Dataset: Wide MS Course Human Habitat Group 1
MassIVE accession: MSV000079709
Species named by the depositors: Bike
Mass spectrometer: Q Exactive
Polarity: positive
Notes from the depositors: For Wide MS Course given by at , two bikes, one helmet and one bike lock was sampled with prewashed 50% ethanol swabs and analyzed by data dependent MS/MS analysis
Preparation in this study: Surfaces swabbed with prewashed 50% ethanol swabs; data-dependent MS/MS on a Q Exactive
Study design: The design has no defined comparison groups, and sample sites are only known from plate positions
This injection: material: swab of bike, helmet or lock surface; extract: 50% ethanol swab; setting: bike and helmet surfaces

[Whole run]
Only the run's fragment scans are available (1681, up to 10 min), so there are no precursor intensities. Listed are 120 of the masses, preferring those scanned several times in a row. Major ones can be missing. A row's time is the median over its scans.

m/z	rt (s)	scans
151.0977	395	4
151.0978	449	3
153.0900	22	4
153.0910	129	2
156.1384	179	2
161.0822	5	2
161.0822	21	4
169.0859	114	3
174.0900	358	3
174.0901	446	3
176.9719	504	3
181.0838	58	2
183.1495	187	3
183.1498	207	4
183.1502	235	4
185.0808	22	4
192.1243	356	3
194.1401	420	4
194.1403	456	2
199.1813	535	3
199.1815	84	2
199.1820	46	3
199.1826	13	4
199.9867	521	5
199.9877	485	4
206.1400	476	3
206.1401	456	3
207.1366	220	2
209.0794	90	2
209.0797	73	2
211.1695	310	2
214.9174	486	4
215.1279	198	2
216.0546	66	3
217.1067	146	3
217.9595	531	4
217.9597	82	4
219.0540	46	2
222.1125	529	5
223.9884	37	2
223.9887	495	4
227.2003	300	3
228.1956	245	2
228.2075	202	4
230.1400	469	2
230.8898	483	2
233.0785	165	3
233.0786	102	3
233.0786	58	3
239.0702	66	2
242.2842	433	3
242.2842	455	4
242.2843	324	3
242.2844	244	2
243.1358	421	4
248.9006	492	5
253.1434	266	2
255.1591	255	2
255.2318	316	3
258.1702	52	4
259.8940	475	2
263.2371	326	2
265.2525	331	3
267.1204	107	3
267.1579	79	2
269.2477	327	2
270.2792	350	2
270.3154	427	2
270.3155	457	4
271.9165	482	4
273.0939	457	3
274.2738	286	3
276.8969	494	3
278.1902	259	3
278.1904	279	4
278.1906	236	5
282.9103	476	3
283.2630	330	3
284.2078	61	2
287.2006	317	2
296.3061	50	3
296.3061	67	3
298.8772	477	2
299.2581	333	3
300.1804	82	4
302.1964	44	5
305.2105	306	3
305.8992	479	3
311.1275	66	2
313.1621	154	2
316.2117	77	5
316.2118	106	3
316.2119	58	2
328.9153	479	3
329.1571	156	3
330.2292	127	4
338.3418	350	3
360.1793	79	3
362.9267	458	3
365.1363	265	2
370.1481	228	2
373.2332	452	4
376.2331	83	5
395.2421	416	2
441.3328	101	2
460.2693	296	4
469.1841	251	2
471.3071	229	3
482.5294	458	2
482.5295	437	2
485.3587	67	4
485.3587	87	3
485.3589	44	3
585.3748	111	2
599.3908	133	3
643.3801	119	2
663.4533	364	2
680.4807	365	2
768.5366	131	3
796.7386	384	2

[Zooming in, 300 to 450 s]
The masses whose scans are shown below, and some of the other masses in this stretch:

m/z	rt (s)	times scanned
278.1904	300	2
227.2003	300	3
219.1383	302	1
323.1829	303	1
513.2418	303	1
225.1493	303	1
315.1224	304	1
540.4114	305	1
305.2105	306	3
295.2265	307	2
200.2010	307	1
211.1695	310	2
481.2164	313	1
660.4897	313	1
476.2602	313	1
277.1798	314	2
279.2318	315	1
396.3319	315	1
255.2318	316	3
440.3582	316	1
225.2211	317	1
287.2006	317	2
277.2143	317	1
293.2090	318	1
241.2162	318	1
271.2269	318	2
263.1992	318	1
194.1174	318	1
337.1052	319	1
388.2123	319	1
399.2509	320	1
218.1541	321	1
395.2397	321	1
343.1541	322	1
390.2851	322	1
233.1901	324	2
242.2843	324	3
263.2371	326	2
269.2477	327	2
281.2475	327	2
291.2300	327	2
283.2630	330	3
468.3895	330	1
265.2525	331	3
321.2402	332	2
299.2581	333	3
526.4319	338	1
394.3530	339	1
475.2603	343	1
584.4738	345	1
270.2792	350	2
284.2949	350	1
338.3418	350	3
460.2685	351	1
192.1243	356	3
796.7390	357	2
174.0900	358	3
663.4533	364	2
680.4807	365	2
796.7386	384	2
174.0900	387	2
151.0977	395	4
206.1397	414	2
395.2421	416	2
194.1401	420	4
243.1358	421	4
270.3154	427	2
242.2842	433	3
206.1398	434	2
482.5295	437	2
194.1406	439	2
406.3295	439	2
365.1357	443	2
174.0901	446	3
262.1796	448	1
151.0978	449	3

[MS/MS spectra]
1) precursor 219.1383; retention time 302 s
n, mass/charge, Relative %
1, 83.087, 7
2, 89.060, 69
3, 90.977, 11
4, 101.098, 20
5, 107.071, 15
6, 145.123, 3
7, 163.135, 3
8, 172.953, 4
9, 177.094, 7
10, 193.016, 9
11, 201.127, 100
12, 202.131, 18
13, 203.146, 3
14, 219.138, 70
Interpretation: The ion is C14H19O2+. Estimated probability 0.95.
Annotated peaks: 219.138: C14H19O2+ precursor; 201.127: C14H17O+

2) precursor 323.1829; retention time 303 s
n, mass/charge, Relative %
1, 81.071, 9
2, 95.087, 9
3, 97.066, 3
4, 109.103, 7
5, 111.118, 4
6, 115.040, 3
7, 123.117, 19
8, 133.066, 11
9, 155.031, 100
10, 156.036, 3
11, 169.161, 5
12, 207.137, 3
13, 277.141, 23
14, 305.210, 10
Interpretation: Tentative composition C16H28NaO5+. Another ion of the same compound would help confirm this. Estimated probability 0.65.
Annotated peaks: 277.141: C14H22NaO4+; 155.031: C5H8NaO4+; 123.117: C9H15+; 81.071: C6H9+

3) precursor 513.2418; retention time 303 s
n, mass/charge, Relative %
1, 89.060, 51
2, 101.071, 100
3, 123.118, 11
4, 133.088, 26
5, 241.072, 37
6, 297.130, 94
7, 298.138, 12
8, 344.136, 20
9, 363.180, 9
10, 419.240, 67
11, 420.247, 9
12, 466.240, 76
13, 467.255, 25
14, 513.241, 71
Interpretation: Low-mass fragments fit 123.118 C9H15+, 101.071 C4H9N2O+, 89.060 C4H9O2+. Possible markers: 89.060 (polyethylene glycol unit).

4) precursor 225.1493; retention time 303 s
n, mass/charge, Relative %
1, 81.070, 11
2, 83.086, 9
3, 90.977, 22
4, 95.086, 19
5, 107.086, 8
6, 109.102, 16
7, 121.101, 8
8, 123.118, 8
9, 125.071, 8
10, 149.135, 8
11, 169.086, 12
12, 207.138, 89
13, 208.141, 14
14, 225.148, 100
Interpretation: Tentative composition C13H21O3+. Estimated probability 0.81.
Annotated peaks: 225.148: C13H21O3+ precursor; 207.138: C13H19O2+; 169.086: C9H13O3+; 121.101: C9H13+; 109.102: C8H13+; 107.086: C8H11+; 95.086: C7H11+; 83.086: C6H11+; 81.070: C6H9+

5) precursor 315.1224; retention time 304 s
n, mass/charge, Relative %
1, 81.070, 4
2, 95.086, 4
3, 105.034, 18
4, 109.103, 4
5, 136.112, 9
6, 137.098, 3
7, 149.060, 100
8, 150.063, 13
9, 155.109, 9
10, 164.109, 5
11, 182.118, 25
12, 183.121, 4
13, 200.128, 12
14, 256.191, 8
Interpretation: [M+H]+ of C18H18O5, probably Diethylene glycol dibenzoate, O=C(OCCOCCOC(=O)c1ccccc1)c1ccccc1. Estimated probability 0.83.
Ranked candidates for C18H18O5 [M+H]+: Diethylene glycol dibenzoate, O=C(OCCOCCOC(=O)c1ccccc1)c1ccccc1 0.83; not listed 0.17
Annotated peaks: 149.060: C9H9O2+; 105.034: C7H5O+ benzoyl; 95.086: C7H11+

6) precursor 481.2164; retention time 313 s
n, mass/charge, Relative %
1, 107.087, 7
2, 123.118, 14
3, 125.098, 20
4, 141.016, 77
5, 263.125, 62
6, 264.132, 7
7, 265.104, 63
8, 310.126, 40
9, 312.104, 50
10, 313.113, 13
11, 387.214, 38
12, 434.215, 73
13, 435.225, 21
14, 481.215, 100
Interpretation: Tentative composition C21H34N2NaO9+. Estimated probability 0.83.
Annotated peaks: 481.215: C21H34N2NaO9+ precursor; 387.214: C18H31N2O7+; 310.126: C13H21NNaO6+; 141.016: C4H6NaO4+; 107.087: C8H11+

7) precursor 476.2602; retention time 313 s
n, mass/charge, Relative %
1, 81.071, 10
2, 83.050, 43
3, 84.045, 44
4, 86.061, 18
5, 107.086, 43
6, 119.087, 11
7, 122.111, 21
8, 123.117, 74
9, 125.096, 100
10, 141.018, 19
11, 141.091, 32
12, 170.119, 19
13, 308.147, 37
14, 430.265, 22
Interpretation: Tentative composition C21H38N3O9+. Another ion of the same compound would help confirm this. Estimated probability 0.81.
Annotated peaks: 141.091: C8H13O2+; 141.018: C4H3N3O3+•; 125.096: C8H13O+; 123.117: C9H15+; 119.087: C9H11+; 107.086: C8H11+; 84.045: C4H6NO+; 83.050: C5H7O+; 81.071: C6H9+

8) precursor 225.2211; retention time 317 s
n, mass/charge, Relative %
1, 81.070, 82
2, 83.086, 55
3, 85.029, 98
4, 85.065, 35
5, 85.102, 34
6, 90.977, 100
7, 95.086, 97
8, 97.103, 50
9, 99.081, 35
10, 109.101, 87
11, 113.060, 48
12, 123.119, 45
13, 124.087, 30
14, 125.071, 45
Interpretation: Ion C15H29O+, likely [M+H]+ of C15H28O; structure open.

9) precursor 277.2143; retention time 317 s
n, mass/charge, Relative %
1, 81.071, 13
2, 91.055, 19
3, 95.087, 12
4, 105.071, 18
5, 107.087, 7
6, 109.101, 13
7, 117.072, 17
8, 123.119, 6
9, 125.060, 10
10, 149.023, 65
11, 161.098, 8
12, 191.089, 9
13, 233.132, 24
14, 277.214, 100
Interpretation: The ion is C16H30NaO2+. Another ion of the same compound would help confirm this.

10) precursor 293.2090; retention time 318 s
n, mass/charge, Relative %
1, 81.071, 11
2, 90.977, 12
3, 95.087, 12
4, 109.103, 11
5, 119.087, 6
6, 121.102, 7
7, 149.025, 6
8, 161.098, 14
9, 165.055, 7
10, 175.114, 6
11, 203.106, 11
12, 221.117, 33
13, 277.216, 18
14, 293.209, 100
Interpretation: Tentative composition C16H30NaO3+. Another ion of the same compound would help confirm this.

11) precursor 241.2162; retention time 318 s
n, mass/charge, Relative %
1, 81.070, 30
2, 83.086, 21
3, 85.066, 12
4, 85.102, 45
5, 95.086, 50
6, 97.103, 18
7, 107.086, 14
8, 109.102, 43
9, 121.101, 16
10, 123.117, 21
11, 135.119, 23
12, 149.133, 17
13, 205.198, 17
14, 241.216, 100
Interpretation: Ion C15H29O2+, likely [M+H]+ of C15H28O2; structure open. Estimated probability 0.86.
Annotated peaks: 241.216: C15H29O2+ precursor; 123.117: C9H15+; 121.101: C9H13+; 109.102: C8H13+; 107.086: C8H11+; 95.086: C7H11+; 85.102: C6H13+; 83.086: C6H11+; 81.070: C6H9+

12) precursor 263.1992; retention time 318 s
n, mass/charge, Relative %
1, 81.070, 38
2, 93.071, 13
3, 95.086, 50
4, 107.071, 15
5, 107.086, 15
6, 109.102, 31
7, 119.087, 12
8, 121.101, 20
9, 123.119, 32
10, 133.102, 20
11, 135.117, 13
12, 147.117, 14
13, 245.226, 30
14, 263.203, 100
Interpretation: Elutes with scan 11, and the two masses fit one molecule, C15H28O2, as [M+H]+ there and [M+Na]+ here. From this scan alone: Low-mass fragments fit 147.117 C11H15+, 135.117 C10H15+, 133.102 C10H13+, 121.101 C9H13+, 109.102 C8H13+, 107.086 C8H11+, 95.086 C7H11+, 81.070 C6H9+.

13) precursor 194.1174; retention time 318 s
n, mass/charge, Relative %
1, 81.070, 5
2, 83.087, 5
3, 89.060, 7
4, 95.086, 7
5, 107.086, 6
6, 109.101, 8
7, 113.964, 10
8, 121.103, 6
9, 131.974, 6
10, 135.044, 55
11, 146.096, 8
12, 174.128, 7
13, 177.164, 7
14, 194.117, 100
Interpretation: Ion C11H16NO2+, likely [M+H]+ of C11H15NO2; structure open. Estimated probability 0.84.
Annotated peaks: 194.117: C11H16NO2+ precursor; 146.096: C10H12N+; 135.044: C8H7O2+; 109.101: C8H13+; 107.086: C8H11+; 95.086: C7H11+; 81.070: C6H9+

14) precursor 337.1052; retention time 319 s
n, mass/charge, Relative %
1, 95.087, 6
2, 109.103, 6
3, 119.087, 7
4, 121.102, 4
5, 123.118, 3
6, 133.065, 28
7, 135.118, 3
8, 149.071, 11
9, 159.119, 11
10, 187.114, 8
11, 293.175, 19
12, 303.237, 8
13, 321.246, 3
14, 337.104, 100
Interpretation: Tentative composition C18H18NaO5+.

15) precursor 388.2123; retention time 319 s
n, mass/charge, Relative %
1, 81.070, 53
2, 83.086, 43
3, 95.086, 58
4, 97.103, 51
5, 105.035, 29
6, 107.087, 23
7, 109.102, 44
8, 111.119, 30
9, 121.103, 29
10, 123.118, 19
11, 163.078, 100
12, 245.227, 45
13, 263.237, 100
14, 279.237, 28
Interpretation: The ion is C22H30NO5+. This scan alone may not settle the call.

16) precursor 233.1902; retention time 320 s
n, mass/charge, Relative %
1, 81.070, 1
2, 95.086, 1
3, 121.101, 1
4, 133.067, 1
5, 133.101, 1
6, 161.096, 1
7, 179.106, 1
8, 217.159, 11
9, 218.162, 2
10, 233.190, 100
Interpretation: Ion C16H25O+, likely [M+H]+ of C16H24O; structure open. Estimated probability 0.79.
Ranked candidates for C16H24O [M+H]+: 1-(3,5-ditert-butylphenyl)ethanone, CC(=O)c1cc(C(C)(C)C)cc(C(C)(C)C)c1 0.11; p-Octylacetophenone, CCCCCCCCc1ccc(C(C)=O)cc1 0.04; not listed 0.85
Annotated peaks: 233.190: C16H25O+ precursor; 217.159: C15H21O+; 161.096: C11H13O+; 133.101: C10H13+; 121.101: C9H13+; 95.086: C7H11+; 81.070: C6H9+

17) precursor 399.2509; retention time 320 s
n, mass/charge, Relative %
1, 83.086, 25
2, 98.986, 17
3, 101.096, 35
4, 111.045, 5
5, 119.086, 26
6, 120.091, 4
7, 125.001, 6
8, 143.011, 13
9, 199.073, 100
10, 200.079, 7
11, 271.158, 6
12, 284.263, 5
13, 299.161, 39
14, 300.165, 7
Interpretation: [M+H]+ of C18H39O7P, probably Tri(butoxyethyl)phosphate, CCCCOCCOP(=O)(OCCOCCCC)OCCOCCCC. Estimated probability 0.87.
Ranked candidates for C18H39O7P [M+H]+: Tri(butoxyethyl)phosphate, CCCCOCCOP(=O)(OCCOCCCC)OCCOCCCC 0.87; not listed 0.13
Annotated peaks: 199.073: C6H16O5P+; 143.011: C2H8O5P+; 119.086: C9H11+; 111.045: C6H7O2+; 101.096: C6H13O+; 83.086: C6H11+

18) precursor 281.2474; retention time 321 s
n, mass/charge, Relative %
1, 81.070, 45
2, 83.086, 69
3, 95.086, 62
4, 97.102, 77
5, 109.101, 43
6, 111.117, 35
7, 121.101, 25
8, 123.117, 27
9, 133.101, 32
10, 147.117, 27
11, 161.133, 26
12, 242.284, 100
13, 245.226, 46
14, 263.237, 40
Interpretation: The ion is C18H33O2+. Estimated probability 1.00. Likely class: Fatty Acyls.
Annotated peaks: 245.226: C18H29+; 147.117: C11H15+; 133.101: C10H13+; 123.117: C9H15+; 121.101: C9H13+; 111.117: C8H15+; 109.101: C8H13+; 97.102: C7H13+; 95.086: C7H11+; 83.086: C6H11+; 81.070: C6H9+

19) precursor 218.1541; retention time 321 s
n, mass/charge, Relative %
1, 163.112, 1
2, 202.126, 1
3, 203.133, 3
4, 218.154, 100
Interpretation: Tentative composition C14H20NO+.

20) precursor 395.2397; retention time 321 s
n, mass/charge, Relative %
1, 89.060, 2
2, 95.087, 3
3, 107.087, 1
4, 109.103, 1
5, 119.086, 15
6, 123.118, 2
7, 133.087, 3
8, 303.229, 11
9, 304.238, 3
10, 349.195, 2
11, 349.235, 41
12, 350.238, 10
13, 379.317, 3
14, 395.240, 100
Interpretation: Tentative composition C20H36NaO6+. This scan alone may not settle the call. Estimated probability 0.70.
Annotated peaks: 395.240: C20H36NaO6+ precursor; 349.235: C19H34NaO4+; 123.118: C9H15+; 119.086: C9H11+; 89.060: C4H9O2+

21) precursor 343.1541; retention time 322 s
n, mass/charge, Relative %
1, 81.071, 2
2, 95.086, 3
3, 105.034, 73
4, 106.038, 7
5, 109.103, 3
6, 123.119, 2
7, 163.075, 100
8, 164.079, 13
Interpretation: [M+H]+ of C20H22O5; best candidate, uncertain: Di(propylene glycol) dibenzoate, CC(COCC(C)OC(=O)c1ccccc1)OC(=O)c1ccccc1. Estimated probability 0.61.
Ranked candidates for C20H22O5 [M+H]+: Di(propylene glycol) dibenzoate, CC(COCC(C)OC(=O)c1ccccc1)OC(=O)c1ccccc1 0.61; 2-(2-benzoyloxypropoxy)propyl benzoate, CC(COC(=O)c1ccccc1)OCC(C)OC(=O)c1ccccc1 0.11; 3-(3-benzoyloxypropoxy)propyl benzoate, O=C(OCCCOCCCOC(=O)c1ccccc1)c1ccccc1 0.10; 2-(1-benzoyloxypropan-2-yloxy)propyl benzoate, CC(COC(=O)c1ccccc1)OC(C)COC(=O)c1ccccc1 0.09; not listed 0.09
Annotated peaks: 163.075: C10H11O2+; 105.034: C7H5O+

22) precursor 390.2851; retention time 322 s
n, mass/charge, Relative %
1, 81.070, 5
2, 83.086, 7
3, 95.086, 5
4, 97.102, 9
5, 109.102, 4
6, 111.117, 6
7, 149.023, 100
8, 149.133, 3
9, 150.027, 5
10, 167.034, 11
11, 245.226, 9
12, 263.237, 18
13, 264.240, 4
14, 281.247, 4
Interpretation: Tentative composition C20H40NO6+. Another ion of the same compound would help confirm this. Estimated probability 0.57.
Annotated peaks: 263.237: C18H31O+; 245.226: C18H29+; 167.034: C8H7O4+; 149.023: C8H5O3+; 111.117: C8H15+; 97.102: C7H13+; 95.086: C7H11+; 83.086: C6H11+; 81.070: C6H9+

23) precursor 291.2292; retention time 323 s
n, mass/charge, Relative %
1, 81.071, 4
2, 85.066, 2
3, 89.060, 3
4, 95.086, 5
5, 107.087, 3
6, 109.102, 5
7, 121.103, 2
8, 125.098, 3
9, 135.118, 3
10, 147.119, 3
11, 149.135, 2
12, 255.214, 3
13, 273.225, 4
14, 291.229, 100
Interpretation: Tentative composition C17H32NaO2+. Another ion of the same compound would help confirm this.

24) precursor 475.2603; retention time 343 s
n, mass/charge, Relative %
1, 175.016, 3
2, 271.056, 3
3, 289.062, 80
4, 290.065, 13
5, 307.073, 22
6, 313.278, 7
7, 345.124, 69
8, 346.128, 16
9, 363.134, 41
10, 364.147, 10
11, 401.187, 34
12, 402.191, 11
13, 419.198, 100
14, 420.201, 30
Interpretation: Tentative formulas, best first: C29H35N2O4+ 0.24.

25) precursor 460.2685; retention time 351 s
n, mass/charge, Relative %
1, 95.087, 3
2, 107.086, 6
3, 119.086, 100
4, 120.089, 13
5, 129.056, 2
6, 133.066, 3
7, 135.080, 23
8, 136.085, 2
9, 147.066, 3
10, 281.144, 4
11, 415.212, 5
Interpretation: Low-mass fragments fit 119.086 C9H11+, 107.086 C8H11+. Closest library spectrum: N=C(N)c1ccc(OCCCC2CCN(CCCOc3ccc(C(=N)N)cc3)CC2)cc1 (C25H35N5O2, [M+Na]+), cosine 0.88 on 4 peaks; too weak to name it.

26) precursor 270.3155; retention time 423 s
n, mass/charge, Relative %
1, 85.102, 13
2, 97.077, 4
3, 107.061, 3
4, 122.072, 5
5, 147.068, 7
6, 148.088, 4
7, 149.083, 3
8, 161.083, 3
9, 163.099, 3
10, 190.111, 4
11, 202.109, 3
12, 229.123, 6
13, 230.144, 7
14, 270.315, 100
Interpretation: The ion is C18H40N+.

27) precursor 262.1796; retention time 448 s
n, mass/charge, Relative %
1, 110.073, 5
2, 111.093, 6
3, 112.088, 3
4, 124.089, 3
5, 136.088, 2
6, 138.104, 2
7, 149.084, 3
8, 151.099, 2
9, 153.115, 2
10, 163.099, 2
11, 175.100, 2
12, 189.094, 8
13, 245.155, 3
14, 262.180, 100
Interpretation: The ion is C16H24NO2+. This scan alone may not settle the call. Estimated probability 0.91.
Annotated peaks: 262.180: C16H24NO2+ precursor; 245.155: C16H21O2+; 175.100: C11H13NO+•; 163.099: C10H13NO+•; 151.099: C9H13NO+•; 149.084: C9H11NO+•; 136.088: C9H12O+•

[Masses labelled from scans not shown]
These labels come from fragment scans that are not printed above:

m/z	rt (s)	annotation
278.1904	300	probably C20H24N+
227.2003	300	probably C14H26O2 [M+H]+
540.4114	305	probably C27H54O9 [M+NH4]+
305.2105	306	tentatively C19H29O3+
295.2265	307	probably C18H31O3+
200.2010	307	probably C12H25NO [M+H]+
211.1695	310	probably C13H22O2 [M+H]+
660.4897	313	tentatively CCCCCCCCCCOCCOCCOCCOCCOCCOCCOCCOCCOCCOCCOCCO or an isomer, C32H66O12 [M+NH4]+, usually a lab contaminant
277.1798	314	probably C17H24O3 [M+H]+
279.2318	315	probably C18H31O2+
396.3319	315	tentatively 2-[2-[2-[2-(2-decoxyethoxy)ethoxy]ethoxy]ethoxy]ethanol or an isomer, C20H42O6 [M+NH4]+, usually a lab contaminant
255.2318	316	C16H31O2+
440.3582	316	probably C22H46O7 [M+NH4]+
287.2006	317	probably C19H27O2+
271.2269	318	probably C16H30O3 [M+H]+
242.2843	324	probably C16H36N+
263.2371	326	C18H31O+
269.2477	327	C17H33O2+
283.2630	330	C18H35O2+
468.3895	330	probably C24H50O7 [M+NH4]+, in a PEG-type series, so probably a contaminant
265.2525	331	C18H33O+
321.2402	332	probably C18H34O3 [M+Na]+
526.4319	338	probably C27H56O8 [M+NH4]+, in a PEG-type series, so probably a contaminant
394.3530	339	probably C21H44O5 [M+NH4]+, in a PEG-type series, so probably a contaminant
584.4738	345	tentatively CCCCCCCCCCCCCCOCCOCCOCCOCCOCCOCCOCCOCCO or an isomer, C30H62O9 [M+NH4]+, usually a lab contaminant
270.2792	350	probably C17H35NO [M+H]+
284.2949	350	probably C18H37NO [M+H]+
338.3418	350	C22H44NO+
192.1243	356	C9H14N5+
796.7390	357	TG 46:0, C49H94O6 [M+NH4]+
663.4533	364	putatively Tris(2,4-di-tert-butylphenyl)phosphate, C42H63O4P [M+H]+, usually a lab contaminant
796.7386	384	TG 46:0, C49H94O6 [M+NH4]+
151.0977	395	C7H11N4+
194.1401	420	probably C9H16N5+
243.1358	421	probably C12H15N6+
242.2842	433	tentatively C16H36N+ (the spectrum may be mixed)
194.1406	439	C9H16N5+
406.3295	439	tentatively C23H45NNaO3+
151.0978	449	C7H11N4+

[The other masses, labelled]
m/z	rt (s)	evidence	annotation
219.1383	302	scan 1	C14H19O2+
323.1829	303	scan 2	tentatively C16H28NaO5+
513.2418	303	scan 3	unlabelled
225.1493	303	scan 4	tentatively C13H21O3+
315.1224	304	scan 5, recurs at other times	likely Diethylene glycol dibenzoate, C18H18O5 [M+H]+, usually a lab contaminant (perhaps background, or a peak's tail)
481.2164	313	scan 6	tentatively C21H34N2NaO9+
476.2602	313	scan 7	tentatively C21H38N3O9+
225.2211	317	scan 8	probably C15H28O [M+H]+
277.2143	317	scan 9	probably C16H30NaO2+
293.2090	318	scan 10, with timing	probably [M+Na]+ of the molecule that gives 271.2269 (C16H30O3)
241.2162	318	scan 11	probably C15H28O2 [M+H]+
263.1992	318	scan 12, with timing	probably [M+Na]+ of the molecule that gives 241.2162 (C15H28O2)
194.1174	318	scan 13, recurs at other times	probably C11H15NO2 [M+H]+ (perhaps background, or a peak's tail)
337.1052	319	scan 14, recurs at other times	tentatively C18H18NaO5+ (perhaps background, or a peak's tail)
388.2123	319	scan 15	probably C22H30NO5+
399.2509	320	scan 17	likely Tri(butoxyethyl)phosphate, C18H39O7P [M+H]+, usually a lab contaminant
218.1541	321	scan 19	tentatively C14H20NO+
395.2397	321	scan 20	tentatively C20H36NaO6+
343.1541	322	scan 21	tentatively Di(propylene glycol) dibenzoate, C20H22O5 [M+H]+, usually a lab contaminant
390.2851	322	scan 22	tentatively C20H40NO6+
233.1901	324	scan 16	probably C16H24O [M+H]+
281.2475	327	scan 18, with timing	probably [M+H-H2O]+ of the molecule that gives 321.2402 (C18H34O3)
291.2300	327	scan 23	tentatively C17H32NaO2+
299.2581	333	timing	probably [M+H]+ of the molecule that gives 321.2402 (C18H34O3)
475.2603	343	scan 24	unlabelled
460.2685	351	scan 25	unlabelled
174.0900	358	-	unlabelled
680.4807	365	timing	probably [M+NH4]+ of the molecule that gives 663.4533 (putatively Tris(2,4-di-tert-butylphenyl)phosphate), usually a lab contaminant
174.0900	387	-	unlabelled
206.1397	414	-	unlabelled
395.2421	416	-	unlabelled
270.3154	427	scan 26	probably C18H40N+
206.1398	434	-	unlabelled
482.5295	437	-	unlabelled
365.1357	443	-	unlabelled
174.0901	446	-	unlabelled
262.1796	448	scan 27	probably C16H24NO2+

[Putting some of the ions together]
- At 318 s, 2 masses probably come from one molecule, C15H28O2: 241.2162 [M+H]+ and 263.1992 [M+Na]+.
- At 318 s, 2 masses probably come from one molecule, C16H30O3: 271.2269 [M+H]+ and 293.2090 [M+Na]+.
- At 332 s, 3 masses probably come from one molecule, C18H34O3: 321.2402 [M+Na]+, 299.2581 [M+H]+ and 281.2475 [M+H-H2O]+.
- At 364 s, 2 masses probably come from one molecule, putatively Tris(2,4-di-tert-butylphenyl)phosphate (C42H63O4P), usually a lab contaminant: 663.4533 [M+H]+ and 680.4807 [M+NH4]+.